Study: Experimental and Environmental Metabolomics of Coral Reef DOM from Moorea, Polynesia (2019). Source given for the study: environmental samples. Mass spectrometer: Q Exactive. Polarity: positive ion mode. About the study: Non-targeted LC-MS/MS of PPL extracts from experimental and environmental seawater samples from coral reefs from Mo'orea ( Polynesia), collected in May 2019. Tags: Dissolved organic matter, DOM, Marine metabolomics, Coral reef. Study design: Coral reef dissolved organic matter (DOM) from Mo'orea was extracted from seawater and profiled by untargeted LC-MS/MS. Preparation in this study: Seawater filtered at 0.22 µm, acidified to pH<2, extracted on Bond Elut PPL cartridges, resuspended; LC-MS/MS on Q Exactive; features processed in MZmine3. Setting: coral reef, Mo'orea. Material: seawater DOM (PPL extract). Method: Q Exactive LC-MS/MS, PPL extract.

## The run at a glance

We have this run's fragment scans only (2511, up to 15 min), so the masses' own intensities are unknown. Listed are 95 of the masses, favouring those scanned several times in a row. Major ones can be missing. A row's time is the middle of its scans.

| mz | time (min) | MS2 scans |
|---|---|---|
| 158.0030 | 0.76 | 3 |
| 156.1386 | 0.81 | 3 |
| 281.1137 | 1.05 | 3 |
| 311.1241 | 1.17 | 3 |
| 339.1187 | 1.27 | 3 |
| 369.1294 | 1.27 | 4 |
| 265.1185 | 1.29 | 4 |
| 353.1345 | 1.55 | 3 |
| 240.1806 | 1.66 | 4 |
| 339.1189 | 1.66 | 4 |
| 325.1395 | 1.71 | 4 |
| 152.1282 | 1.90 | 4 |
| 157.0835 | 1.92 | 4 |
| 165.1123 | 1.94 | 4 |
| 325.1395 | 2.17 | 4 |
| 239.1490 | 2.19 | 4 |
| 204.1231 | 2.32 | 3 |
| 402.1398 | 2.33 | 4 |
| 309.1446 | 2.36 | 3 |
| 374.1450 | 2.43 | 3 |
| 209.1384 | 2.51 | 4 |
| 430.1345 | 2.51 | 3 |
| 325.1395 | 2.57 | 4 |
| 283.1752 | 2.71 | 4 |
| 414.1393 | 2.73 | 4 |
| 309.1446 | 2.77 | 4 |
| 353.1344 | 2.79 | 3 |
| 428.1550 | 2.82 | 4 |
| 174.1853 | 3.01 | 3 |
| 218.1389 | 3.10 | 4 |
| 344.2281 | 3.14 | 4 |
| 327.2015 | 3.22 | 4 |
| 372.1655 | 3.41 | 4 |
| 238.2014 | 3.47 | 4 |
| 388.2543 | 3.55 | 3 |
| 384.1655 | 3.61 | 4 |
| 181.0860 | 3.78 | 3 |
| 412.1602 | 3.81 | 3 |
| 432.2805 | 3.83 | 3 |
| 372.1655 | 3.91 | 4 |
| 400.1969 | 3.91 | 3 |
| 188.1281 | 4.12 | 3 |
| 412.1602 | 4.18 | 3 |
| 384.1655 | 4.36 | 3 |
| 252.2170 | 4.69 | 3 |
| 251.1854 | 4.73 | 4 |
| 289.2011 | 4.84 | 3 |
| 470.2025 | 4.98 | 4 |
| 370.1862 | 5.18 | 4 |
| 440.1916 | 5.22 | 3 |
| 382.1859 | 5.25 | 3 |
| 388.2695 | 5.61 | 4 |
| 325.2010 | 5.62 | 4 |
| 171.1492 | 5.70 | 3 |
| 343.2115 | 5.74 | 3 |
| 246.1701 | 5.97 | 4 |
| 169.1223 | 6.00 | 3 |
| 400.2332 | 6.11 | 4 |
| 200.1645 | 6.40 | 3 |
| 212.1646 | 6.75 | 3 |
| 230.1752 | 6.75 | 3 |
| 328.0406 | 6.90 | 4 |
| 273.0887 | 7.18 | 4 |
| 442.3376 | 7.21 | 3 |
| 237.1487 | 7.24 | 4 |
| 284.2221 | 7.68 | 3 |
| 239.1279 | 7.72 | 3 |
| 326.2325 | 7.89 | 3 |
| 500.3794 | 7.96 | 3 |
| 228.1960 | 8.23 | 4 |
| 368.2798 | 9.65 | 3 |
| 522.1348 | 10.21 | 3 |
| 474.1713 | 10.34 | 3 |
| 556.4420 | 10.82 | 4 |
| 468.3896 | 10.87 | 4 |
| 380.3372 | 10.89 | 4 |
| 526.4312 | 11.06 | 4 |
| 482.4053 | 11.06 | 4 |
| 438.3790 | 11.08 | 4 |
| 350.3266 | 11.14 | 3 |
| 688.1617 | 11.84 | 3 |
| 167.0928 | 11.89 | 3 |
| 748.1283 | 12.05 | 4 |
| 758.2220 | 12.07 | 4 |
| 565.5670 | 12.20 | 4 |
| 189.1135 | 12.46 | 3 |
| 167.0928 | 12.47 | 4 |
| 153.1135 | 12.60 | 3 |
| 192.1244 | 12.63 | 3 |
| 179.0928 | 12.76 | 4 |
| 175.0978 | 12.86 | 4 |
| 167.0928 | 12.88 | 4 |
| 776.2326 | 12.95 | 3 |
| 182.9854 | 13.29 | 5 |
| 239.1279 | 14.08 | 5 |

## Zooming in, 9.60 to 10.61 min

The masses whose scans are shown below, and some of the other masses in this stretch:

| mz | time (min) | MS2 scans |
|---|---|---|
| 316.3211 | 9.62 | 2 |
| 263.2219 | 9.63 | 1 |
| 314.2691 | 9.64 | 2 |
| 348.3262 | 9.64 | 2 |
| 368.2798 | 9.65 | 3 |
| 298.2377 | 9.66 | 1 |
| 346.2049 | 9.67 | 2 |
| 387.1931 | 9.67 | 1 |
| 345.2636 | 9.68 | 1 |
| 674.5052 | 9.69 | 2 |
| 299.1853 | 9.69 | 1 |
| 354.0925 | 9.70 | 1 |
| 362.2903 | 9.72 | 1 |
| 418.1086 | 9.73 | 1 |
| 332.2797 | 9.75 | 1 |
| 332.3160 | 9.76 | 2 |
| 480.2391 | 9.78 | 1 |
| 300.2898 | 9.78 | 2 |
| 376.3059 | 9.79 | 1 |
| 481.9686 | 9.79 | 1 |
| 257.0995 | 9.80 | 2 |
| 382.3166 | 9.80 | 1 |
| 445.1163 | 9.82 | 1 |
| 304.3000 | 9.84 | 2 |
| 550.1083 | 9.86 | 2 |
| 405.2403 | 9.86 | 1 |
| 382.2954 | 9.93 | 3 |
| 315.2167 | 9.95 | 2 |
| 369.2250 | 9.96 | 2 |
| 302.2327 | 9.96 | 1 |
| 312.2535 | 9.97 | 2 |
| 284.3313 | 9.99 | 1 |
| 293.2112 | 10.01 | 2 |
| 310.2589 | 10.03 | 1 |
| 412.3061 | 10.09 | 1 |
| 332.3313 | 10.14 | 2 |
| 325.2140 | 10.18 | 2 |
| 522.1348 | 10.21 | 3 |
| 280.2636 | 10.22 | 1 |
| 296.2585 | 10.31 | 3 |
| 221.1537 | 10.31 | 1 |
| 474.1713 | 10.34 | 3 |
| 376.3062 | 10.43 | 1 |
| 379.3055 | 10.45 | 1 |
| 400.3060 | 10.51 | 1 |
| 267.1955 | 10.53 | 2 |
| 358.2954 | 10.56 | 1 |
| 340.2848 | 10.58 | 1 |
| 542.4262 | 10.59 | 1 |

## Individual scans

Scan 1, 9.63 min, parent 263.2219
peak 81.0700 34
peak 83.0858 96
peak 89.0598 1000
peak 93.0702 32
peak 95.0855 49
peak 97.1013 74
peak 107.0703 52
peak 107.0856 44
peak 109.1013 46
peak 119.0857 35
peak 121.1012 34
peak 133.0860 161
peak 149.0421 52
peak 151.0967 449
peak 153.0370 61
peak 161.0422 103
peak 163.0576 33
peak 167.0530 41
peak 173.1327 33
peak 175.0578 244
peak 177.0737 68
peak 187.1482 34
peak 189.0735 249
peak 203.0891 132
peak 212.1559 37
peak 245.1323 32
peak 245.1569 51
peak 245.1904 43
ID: Tentatively 2-[2-(2-octoxyethoxy)ethoxy]ethanol, CCCCCCCCOCCOCCOCCO or a related isomer (C14H30O4, [M+H]+). Class: Organooxygen compounds.
Ranked candidates for C14H30O4 [M+H]+:
- 2-[2-(2-octoxyethoxy)ethoxy]ethanol, CCCCCCCCOCCOCCOCCO 0.14
- something else 0.86
Peak assignments:
- m/z 83.0858 C6H11+
- m/z 95.0855 C7H11+
- m/z 97.1013 C7H13+
- m/z 107.0703 C4H11O3+
- m/z 107.0856 C8H11+
- m/z 109.1013 C8H13+
- m/z 151.0967 C6H15O4+

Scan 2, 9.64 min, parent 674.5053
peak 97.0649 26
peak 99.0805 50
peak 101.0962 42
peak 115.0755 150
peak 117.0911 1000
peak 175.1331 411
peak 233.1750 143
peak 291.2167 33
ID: Likely PPG (11), CC(O)COC(C)COC(C)COC(C)COC(C)COC(C)COC(C)COC(C)COC(C)COC(C)COC(C)CO (C33H68O12, [M+NH4]+). Class: Organooxygen compounds.
Ranked candidates for C33H68O12 [M+NH4]+:
- PPG (11), CC(O)COC(C)COC(C)COC(C)COC(C)COC(C)COC(C)COC(C)COC(C)COC(C)COC(C)CO 0.71
- something else 0.29
Peak assignments:
- m/z 99.0805 C6H11O+
- m/z 101.0962 C6H13O+
- m/z 115.0755 C6H11O2+
- m/z 117.0911 C6H13O2+
- m/z 175.1331 C9H19O3+
- m/z 233.1750 C12H25O4+

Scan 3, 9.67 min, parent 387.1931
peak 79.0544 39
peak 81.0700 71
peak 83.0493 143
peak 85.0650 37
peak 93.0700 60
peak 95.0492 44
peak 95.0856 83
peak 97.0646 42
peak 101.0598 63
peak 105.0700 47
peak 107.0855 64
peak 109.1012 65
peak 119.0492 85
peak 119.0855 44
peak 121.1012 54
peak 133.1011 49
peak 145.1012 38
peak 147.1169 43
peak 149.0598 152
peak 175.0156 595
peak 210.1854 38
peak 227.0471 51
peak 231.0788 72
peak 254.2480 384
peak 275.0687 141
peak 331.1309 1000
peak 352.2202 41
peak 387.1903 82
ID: C21H27N2O5+; most likely C21H26N2O5 as [M+H]+. No structure assigned.

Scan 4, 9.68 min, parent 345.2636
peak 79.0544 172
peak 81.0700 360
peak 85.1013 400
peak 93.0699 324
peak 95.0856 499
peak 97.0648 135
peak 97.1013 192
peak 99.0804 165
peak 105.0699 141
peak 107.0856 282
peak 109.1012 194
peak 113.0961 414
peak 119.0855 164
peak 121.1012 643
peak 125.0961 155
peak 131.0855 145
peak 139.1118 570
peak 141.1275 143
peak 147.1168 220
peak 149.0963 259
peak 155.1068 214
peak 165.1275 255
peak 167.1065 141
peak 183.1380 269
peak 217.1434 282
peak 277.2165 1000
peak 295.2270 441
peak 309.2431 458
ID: A weak lead: FA 18:1;O3 methyl ester, C19H36O5, [M+H]+.
Peak assignments:
- m/z 79.0544 C6H7+
- m/z 81.0700 C6H9+
- m/z 85.1013 C6H13+
- m/z 93.0699 C7H9+
- m/z 95.0856 C7H11+
- m/z 97.0648 C6H9O+
- m/z 97.1013 C7H13+
- m/z 99.0804 C6H11O+
- m/z 105.0699 C8H9+
- m/z 107.0856 C8H11+
- m/z 109.1012 C8H13+
- m/z 113.0961 C7H13O+
- m/z 119.0855 C9H11+
- m/z 121.1012 C9H13+
- m/z 125.0961 C8H13O+
- m/z 131.0855 C10H11+
- m/z 139.1118 C9H15O+
- m/z 141.1275 C9H17O+
- m/z 147.1168 C11H15+
- m/z 149.0963 C10H13O+
- m/z 155.1068 C9H15O2+
- m/z 165.1275 C11H17O+
- m/z 167.1065 C10H15O2+
- m/z 183.1380 C11H19O2+
- m/z 217.1434 C11H21O4+
- m/z 277.2165 C18H29O2+
- m/z 295.2270 C18H31O3+
- m/z 309.2431 C19H33O3+ loss of 2 H2O

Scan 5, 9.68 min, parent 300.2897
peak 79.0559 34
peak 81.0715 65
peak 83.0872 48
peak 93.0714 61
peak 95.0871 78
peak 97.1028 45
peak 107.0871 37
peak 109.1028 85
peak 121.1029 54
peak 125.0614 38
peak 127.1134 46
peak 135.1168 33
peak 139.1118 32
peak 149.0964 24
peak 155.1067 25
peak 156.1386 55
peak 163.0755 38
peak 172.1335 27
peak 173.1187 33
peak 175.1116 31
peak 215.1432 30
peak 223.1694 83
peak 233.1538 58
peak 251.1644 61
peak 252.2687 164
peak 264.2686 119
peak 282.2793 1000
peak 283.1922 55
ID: C18H38NO2+; most likely C18H37NO2 as [M+H]+. No structure assigned.
Peak assignments:
- m/z 156.1386 C9H18NO+
- m/z 252.2687 C17H34N+ loss of CH4O2
- m/z 264.2686 C18H34N+ loss of 2 H2O
- m/z 282.2793 C18H36NO+ loss of H2O

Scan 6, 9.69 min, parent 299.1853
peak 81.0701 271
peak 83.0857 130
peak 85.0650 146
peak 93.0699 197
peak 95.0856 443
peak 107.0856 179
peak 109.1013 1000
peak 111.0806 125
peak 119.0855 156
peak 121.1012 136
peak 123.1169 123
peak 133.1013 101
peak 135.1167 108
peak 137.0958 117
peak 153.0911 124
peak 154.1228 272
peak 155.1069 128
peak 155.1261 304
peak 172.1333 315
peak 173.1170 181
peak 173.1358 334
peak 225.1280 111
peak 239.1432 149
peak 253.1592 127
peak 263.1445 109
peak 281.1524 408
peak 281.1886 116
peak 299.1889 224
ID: Tentative composition C16H27O5+.
Peak assignments:
- m/z 81.0701 C6H9+
- m/z 83.0857 C6H11+
- m/z 85.0650 C5H9O+
- m/z 93.0699 C7H9+
- m/z 95.0856 C7H11+
- m/z 107.0856 C8H11+
- m/z 109.1013 C8H13+
- m/z 111.0806 C7H11O+
- m/z 119.0855 C9H11+
- m/z 121.1012 C9H13+
- m/z 123.1169 C9H15+
- m/z 133.1013 C10H13+
- m/z 135.1167 C10H15+
- m/z 137.0958 C9H13O+
- m/z 153.0911 C9H13O2+
- m/z 155.1069 C9H15O2+
- m/z 173.1170 C9H17O3+
- m/z 299.1889 C16H27O5+ (precursor)

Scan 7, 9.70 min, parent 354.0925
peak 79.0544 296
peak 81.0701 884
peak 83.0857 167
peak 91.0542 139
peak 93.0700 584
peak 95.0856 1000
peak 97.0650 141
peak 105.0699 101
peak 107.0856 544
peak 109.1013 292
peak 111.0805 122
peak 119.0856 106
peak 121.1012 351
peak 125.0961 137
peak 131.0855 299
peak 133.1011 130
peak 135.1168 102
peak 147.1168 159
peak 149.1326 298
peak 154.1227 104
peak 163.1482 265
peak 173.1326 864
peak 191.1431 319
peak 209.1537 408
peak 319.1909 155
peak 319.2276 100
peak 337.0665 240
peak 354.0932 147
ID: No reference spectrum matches. Ranked ion formulas (unconfirmed): C17H21ClNO3S+ 0.42. Neutral losses: NH3 to 337.0665. By mass alone: 149.1326 C11H17+, 147.1168 C11H15+, 135.1168 C10H15+, 133.1011 C10H13+, 131.0855 C10H11+, 125.0961 C8H13O+, 121.1012 C9H13+, 119.0856 C9H11+, 111.0805 C7H11O+, 109.1013 C8H13+, 107.0856 C8H11+, 105.0699 C8H9+, 97.0650 C6H9O+, 95.0856 C7H11+, 93.0700 C7H9+, 91.0542 C7H7+, 83.0857 C6H11+, 81.0701 C6H9+, 79.0544 C6H7+.

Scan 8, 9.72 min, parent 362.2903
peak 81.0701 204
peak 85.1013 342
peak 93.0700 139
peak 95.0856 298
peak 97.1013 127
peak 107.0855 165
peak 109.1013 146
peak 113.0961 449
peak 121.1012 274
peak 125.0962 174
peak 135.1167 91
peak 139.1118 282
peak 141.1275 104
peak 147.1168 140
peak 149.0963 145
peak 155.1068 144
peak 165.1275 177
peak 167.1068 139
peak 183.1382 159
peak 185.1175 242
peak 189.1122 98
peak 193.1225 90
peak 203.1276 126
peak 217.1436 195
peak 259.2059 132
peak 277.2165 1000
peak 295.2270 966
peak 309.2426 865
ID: Appears at about the same time as scan 4, and together they fit one molecule, C19H36O5, as [M+H]+ there and [M+NH4]+ here. A weak lead: FA 18:1;O3 methyl ester, C19H36O5, [M+NH4]+.
Peak assignments:
- m/z 81.0701 C6H9+
- m/z 85.1013 C6H13+
- m/z 93.0700 C7H9+
- m/z 95.0856 C7H11+
- m/z 97.1013 C7H13+
- m/z 107.0855 C8H11+
- m/z 109.1013 C8H13+
- m/z 113.0961 C7H13O+
- m/z 121.1012 C9H13+
- m/z 125.0962 C8H13O+
- m/z 135.1167 C10H15+
- m/z 139.1118 C9H15O+
- m/z 141.1275 C9H17O+
- m/z 147.1168 C11H15+
- m/z 149.0963 C10H13O+
- m/z 155.1068 C9H15O2+
- m/z 165.1275 C11H17O+
- m/z 167.1068 C10H15O2+
- m/z 183.1382 C11H19O2+
- m/z 185.1175 C10H17O3+
- m/z 189.1122 C9H17O4+
- m/z 193.1225 C12H17O2+
- m/z 203.1276 C10H19O4+
- m/z 217.1436 C11H21O4+
- m/z 259.2059 C18H27O+
- m/z 277.2165 C18H29O2+
- m/z 295.2270 C18H31O3+
- m/z 309.2426 C19H33O3+ loss of 2 H2O + NH3

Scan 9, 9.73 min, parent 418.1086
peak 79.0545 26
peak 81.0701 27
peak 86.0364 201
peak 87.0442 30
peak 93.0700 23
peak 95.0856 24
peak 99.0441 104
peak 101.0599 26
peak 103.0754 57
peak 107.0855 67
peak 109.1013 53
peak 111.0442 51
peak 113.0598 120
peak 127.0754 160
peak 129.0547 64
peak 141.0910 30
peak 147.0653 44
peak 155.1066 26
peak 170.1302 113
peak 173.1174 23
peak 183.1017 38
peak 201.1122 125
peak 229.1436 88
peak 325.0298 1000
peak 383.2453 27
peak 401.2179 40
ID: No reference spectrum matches. No formula scored well. By mass alone: 129.0547 C6H9O3+, 127.0754 C7H11O2+, 113.0598 C6H9O2+, 111.0442 C6H7O2+, 109.1013 C8H13+, 107.0855 C8H11+, 103.0754 C5H11O2+, 99.0441 C5H7O2+.

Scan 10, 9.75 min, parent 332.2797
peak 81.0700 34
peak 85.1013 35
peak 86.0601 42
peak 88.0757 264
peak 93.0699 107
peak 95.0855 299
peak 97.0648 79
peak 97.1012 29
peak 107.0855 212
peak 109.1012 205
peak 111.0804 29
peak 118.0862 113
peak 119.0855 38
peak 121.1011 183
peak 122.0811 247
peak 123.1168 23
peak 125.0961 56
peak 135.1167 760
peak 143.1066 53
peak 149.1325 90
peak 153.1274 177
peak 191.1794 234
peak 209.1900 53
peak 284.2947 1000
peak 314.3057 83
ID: Tentative composition C18H38NO4+.
Peak assignments:
- m/z 93.0699 C7H9+
- m/z 95.0855 C7H11+
- m/z 97.0648 C6H9O+
- m/z 107.0855 C8H11+
- m/z 109.1012 C8H13+
- m/z 121.1011 C9H13+
- m/z 125.0961 C8H13O+
- m/z 135.1167 C10H15+
- m/z 143.1066 C8H15O2+
- m/z 149.1325 C11H17+
- m/z 153.1274 C10H17O+

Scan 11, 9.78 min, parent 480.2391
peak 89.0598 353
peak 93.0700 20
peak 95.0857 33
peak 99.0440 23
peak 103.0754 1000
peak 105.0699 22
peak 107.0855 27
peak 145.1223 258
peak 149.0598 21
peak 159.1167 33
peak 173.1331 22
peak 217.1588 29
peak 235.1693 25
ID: Tentative composition C28H34NO6+. This ion alone may not settle the call.
Peak assignments:
- m/z 103.0754 C5H11O2+
- m/z 145.1223 C8H17O2+

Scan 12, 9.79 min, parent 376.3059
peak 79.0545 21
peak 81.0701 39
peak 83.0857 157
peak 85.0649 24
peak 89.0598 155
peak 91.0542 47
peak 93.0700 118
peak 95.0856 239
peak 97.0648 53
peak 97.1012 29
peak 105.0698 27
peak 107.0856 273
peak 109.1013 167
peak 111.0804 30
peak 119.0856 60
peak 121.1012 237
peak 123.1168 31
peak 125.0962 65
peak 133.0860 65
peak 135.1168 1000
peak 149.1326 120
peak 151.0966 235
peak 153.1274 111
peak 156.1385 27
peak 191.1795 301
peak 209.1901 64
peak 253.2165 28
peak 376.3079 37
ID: C20H42NO5+; most likely C20H38O5 as [M+NH4]+. No structure assigned.
Peak assignments:
- m/z 83.0857 C6H11+
- m/z 91.0542 C7H7+
- m/z 93.0700 C7H9+
- m/z 95.0856 C7H11+
- m/z 97.0648 C6H9O+
- m/z 107.0856 C8H11+
- m/z 109.1013 C8H13+
- m/z 119.0856 C9H11+
- m/z 121.1012 C9H13+
- m/z 125.0962 C8H13O+
- m/z 135.1168 C10H15+
- m/z 149.1326 C11H17+
- m/z 151.0966 C6H15O4+
- m/z 153.1274 C10H17O+
- m/z 191.1795 C14H23+
- m/z 376.3079 C20H42NO5+ (precursor)

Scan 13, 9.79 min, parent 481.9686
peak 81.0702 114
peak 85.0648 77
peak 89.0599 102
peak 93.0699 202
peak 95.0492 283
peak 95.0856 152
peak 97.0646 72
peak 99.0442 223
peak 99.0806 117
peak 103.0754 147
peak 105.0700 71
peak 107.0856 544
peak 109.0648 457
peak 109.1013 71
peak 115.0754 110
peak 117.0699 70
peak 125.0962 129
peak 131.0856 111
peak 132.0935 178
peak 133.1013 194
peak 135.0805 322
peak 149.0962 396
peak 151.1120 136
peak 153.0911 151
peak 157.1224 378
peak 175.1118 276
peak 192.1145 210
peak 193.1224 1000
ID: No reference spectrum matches. No formula scored well. By mass alone: 157.1224 C9H17O2+, 153.0911 C9H13O2+, 151.1120 C10H15O+, 149.0962 C10H13O+, 135.0805 C9H11O+, 133.1013 C10H13+, 131.0856 C10H11+, 125.0962 C8H13O+, 117.0699 C9H9+, 115.0754 C6H11O2+, 109.1013 C8H13+, 109.0648 C7H9O+, 107.0856 C8H11+, 105.0700 C8H9+, 103.0754 C5H11O2+, 99.0806 C6H11O+, 99.0442 C5H7O2+, 97.0646 C6H9O+, 95.0856 C7H11+, 95.0492 C6H7O+, 93.0699 C7H9+, 89.0599 C4H9O2+, 85.0648 C5H9O+, 81.0702 C6H9+.

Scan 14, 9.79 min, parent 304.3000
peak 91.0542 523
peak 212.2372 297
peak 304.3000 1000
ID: [M]+ of C21H38N: Benzododecinium, CCCCCCCCCCCC[N+](C)(C)Cc1ccccc1, or an isomer much like it. Class: Benzene and substituted derivatives.
Peak assignments:
- m/z 91.0542 C7H7+
- m/z 212.2372 C14H30N+ loss of C7H8
- m/z 304.3000 C21H38N+ (precursor)

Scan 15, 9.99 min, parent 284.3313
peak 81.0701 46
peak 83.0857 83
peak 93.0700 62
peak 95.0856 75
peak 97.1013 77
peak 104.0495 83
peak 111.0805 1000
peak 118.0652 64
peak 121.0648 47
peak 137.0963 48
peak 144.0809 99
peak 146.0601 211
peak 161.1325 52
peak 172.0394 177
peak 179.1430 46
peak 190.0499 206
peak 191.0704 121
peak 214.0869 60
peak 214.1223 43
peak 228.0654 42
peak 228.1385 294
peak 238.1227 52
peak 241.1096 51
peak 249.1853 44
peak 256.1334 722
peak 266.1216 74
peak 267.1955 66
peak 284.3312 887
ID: Composition C19H42N+; not identified further. A better scan would help confirm this. Some main peaks are unassigned, so the spectrum may be mixed.

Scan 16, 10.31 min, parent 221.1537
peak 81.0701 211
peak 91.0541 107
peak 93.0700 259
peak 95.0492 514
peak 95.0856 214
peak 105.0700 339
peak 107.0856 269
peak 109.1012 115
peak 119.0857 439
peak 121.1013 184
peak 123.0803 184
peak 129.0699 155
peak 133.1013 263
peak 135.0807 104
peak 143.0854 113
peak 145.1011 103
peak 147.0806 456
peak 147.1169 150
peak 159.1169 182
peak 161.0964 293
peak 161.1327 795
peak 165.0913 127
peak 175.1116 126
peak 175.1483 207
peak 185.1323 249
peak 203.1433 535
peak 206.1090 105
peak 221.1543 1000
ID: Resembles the [M+H-H2O]+ spectrum of Walleminone (C=C1CC(O)C(O)C(C)C(=O)CC2C1CC2(C)C, m/z 235.1693); the precursor differs by -CH2. That gives C14H21O2+. The link is tentative.
Peak assignments:
- m/z 81.0701 C6H9+
- m/z 91.0541 C7H7+
- m/z 93.0700 C7H9+
- m/z 95.0492 C6H7O+
- m/z 95.0856 C7H11+
- m/z 105.0700 C8H9+
- m/z 107.0856 C8H11+
- m/z 109.1012 C8H13+
- m/z 119.0857 C9H11+
- m/z 121.1013 C9H13+
- m/z 123.0803 C8H11O+ loss of C6H10O
- m/z 133.1013 C10H13+ loss of C4H8O2
- m/z 143.0854 C11H11+
- m/z 145.1011 C11H13+ loss of C3H8O2
- m/z 147.0806 C10H11O+ loss of C4H10O
- m/z 147.1169 C11H15+ loss of C3H6O2
- m/z 159.1169 C12H15+ loss of C2H6O2
- m/z 161.0964 C11H13O+ loss of C3H8O
- m/z 161.1327 C12H17+ loss of C2H4O2
- m/z 165.0913 C10H13O2+ loss of C4H8
- m/z 175.1116 C12H15O+ loss of C2H6O
- m/z 175.1483 C13H19+ loss of CH2O2
- m/z 185.1323 C14H17+ loss of 2 H2O
- m/z 203.1433 C14H19O+ loss of H2O
- m/z 221.1543 C14H21O2+ (precursor)

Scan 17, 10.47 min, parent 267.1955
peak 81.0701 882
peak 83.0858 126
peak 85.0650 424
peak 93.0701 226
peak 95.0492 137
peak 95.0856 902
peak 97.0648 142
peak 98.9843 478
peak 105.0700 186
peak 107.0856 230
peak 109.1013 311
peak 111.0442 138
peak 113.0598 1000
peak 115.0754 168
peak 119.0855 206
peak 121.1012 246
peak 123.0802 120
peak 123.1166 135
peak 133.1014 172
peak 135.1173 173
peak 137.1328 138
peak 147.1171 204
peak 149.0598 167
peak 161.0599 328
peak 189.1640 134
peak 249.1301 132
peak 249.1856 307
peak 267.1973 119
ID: Level 3: related to the [M+H]+ ion of b-Caryophyllene oxide, C=C1CCC2OC2(C)CCC2C1CC2(C)C, with +CH2O2 (+46.0055 Da). Ion C16H27O3+, neutral C16H26O3. Treat the relationship as a lead only.
Peak assignments:
- m/z 81.0701 C6H9+
- m/z 83.0858 C6H11+
- m/z 85.0650 C5H9O+
- m/z 93.0701 C7H9+
- m/z 95.0492 C6H7O+
- m/z 95.0856 C7H11+
- m/z 97.0648 C6H9O+
- m/z 105.0700 C8H9+
- m/z 107.0856 C8H11+
- m/z 109.1013 C8H13+
- m/z 113.0598 C6H9O2+
- m/z 115.0754 C6H11O2+
- m/z 119.0855 C9H11+
- m/z 121.1012 C9H13+
- m/z 123.0802 C8H11O+
- m/z 123.1166 C9H15+
- m/z 133.1014 C10H13+
- m/z 135.1173 C10H15+
- m/z 137.1328 C10H17+
- m/z 147.1171 C11H15+
- m/z 249.1856 C16H25O2+ loss of H2O
- m/z 267.1973 C16H27O3+ (precursor)

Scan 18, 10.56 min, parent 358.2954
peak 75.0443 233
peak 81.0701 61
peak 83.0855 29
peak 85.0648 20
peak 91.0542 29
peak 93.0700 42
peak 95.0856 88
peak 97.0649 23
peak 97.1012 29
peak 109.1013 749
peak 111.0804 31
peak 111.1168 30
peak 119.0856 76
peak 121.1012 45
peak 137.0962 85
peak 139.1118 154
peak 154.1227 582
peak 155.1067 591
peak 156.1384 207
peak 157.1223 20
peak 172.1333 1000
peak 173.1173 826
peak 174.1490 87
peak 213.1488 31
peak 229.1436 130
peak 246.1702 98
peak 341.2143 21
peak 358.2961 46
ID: Composition C20H40NO4+; not identified further.
Peak assignments:
- m/z 75.0443 C3H7O2+
- m/z 81.0701 C6H9+
- m/z 93.0700 C7H9+
- m/z 95.0856 C7H11+
- m/z 109.1013 C8H13+
- m/z 119.0856 C9H11+
- m/z 121.1012 C9H13+
- m/z 137.0962 C9H13O+
- m/z 139.1118 C9H15O+
- m/z 154.1227 C9H16NO+
- m/z 155.1067 C9H15O2+
- m/z 156.1384 C9H18NO+
- m/z 172.1333 C9H18NO2+
- m/z 173.1173 C9H17O3+
- m/z 174.1490 C9H20NO2+
- m/z 229.1436 C12H21O4+
- m/z 246.1702 C12H24NO4+
- m/z 358.2961 C20H40NO4+ (precursor)

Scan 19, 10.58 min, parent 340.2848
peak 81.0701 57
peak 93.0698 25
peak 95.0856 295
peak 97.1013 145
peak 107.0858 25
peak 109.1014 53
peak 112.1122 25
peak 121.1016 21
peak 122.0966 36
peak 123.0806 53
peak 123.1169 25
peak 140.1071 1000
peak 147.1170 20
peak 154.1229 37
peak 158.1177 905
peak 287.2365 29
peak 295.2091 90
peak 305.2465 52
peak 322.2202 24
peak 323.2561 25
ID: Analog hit: GABA-C12:0 | CCCCCCCCCCCC(=O)NCCCC(=O)O | [M+H]+ | delta +54.0470 | +C4H6. Formula C20H37NO3, [M+H]+. Treat the relationship as a lead only.
Peak assignments:
- m/z 81.0701 C6H9+
- m/z 95.0856 C7H11+
- m/z 97.1013 C7H13+
- m/z 109.1014 C8H13+
- m/z 121.1016 C9H13+
- m/z 123.0806 C8H11O+
- m/z 123.1169 C9H15+
- m/z 140.1071 C8H14NO+
- m/z 158.1177 C8H16NO2+

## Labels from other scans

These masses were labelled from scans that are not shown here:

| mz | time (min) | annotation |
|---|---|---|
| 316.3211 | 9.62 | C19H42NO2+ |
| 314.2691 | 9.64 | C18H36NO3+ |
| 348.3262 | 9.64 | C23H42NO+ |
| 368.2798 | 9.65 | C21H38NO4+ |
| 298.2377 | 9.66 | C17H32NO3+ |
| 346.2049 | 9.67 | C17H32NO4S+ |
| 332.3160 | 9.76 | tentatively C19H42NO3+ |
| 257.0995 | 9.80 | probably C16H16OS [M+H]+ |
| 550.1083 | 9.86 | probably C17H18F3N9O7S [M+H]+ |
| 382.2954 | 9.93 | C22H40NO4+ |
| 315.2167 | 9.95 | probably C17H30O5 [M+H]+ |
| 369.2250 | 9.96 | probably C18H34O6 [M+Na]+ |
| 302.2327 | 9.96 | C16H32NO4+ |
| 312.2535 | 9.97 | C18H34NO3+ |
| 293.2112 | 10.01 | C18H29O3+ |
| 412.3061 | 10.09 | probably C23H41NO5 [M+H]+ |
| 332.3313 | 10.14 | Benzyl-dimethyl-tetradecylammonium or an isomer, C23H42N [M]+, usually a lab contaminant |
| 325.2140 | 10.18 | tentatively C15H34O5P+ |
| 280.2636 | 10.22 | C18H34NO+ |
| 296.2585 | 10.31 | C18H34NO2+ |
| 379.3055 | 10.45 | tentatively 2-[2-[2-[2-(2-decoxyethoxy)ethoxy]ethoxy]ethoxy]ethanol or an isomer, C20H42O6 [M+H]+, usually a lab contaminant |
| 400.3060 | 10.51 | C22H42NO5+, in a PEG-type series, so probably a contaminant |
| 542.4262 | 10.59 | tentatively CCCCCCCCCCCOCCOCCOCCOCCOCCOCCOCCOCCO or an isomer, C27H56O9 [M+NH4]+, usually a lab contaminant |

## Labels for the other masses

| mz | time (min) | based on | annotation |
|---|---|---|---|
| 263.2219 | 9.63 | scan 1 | tentatively 2-[2-(2-octoxyethoxy)ethoxy]ethanol or an isomer, C14H30O4 [M+H]+, usually a lab contaminant |
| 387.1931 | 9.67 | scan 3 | probably C21H26N2O5 [M+H]+ |
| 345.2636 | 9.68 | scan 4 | tentatively FA 18:1;O3 methyl ester, C19H36O5 [M+H]+ |
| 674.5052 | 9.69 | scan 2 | likely PPG (11), C33H68O12 [M+NH4]+, usually a lab contaminant |
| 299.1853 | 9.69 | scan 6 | tentatively C16H27O5+ |
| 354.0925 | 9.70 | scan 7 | unassigned |
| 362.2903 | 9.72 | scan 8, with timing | probably [M+NH4]+ of the molecule that gives 345.2636 (tentatively FA 18:1;O3 methyl ester) |
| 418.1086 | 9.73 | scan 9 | unassigned |
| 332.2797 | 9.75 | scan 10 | tentatively C18H38NO4+ |
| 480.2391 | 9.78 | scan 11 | tentatively C28H34NO6+ |
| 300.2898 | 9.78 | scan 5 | probably C18H37NO2 [M+H]+ |
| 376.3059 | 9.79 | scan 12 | probably C20H38O5 [M+NH4]+ |
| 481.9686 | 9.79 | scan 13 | unassigned |
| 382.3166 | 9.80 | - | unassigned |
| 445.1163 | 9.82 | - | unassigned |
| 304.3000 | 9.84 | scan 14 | Benzododecinium or an isomer, C21H38N [M]+, usually a lab contaminant |
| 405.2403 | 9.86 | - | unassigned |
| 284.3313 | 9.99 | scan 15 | probably C19H42N+ (the spectrum may be mixed) |
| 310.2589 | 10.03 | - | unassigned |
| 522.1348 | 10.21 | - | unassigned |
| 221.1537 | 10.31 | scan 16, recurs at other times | C14H21O2+ (perhaps background, or a peak's tail) |
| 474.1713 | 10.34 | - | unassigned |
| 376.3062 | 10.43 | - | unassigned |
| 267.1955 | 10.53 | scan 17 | probably C16H26O3 [M+H]+ |
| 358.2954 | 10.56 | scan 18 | C20H40NO4+ |
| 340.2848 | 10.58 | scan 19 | probably C20H37NO3 [M+H]+ |

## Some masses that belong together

- At 9.68 min, 2 masses probably come from one molecule, tentatively FA 18:1;O3 methyl ester (C19H36O5): 345.2636 [M+H]+ and 362.2903 [M+NH4]+.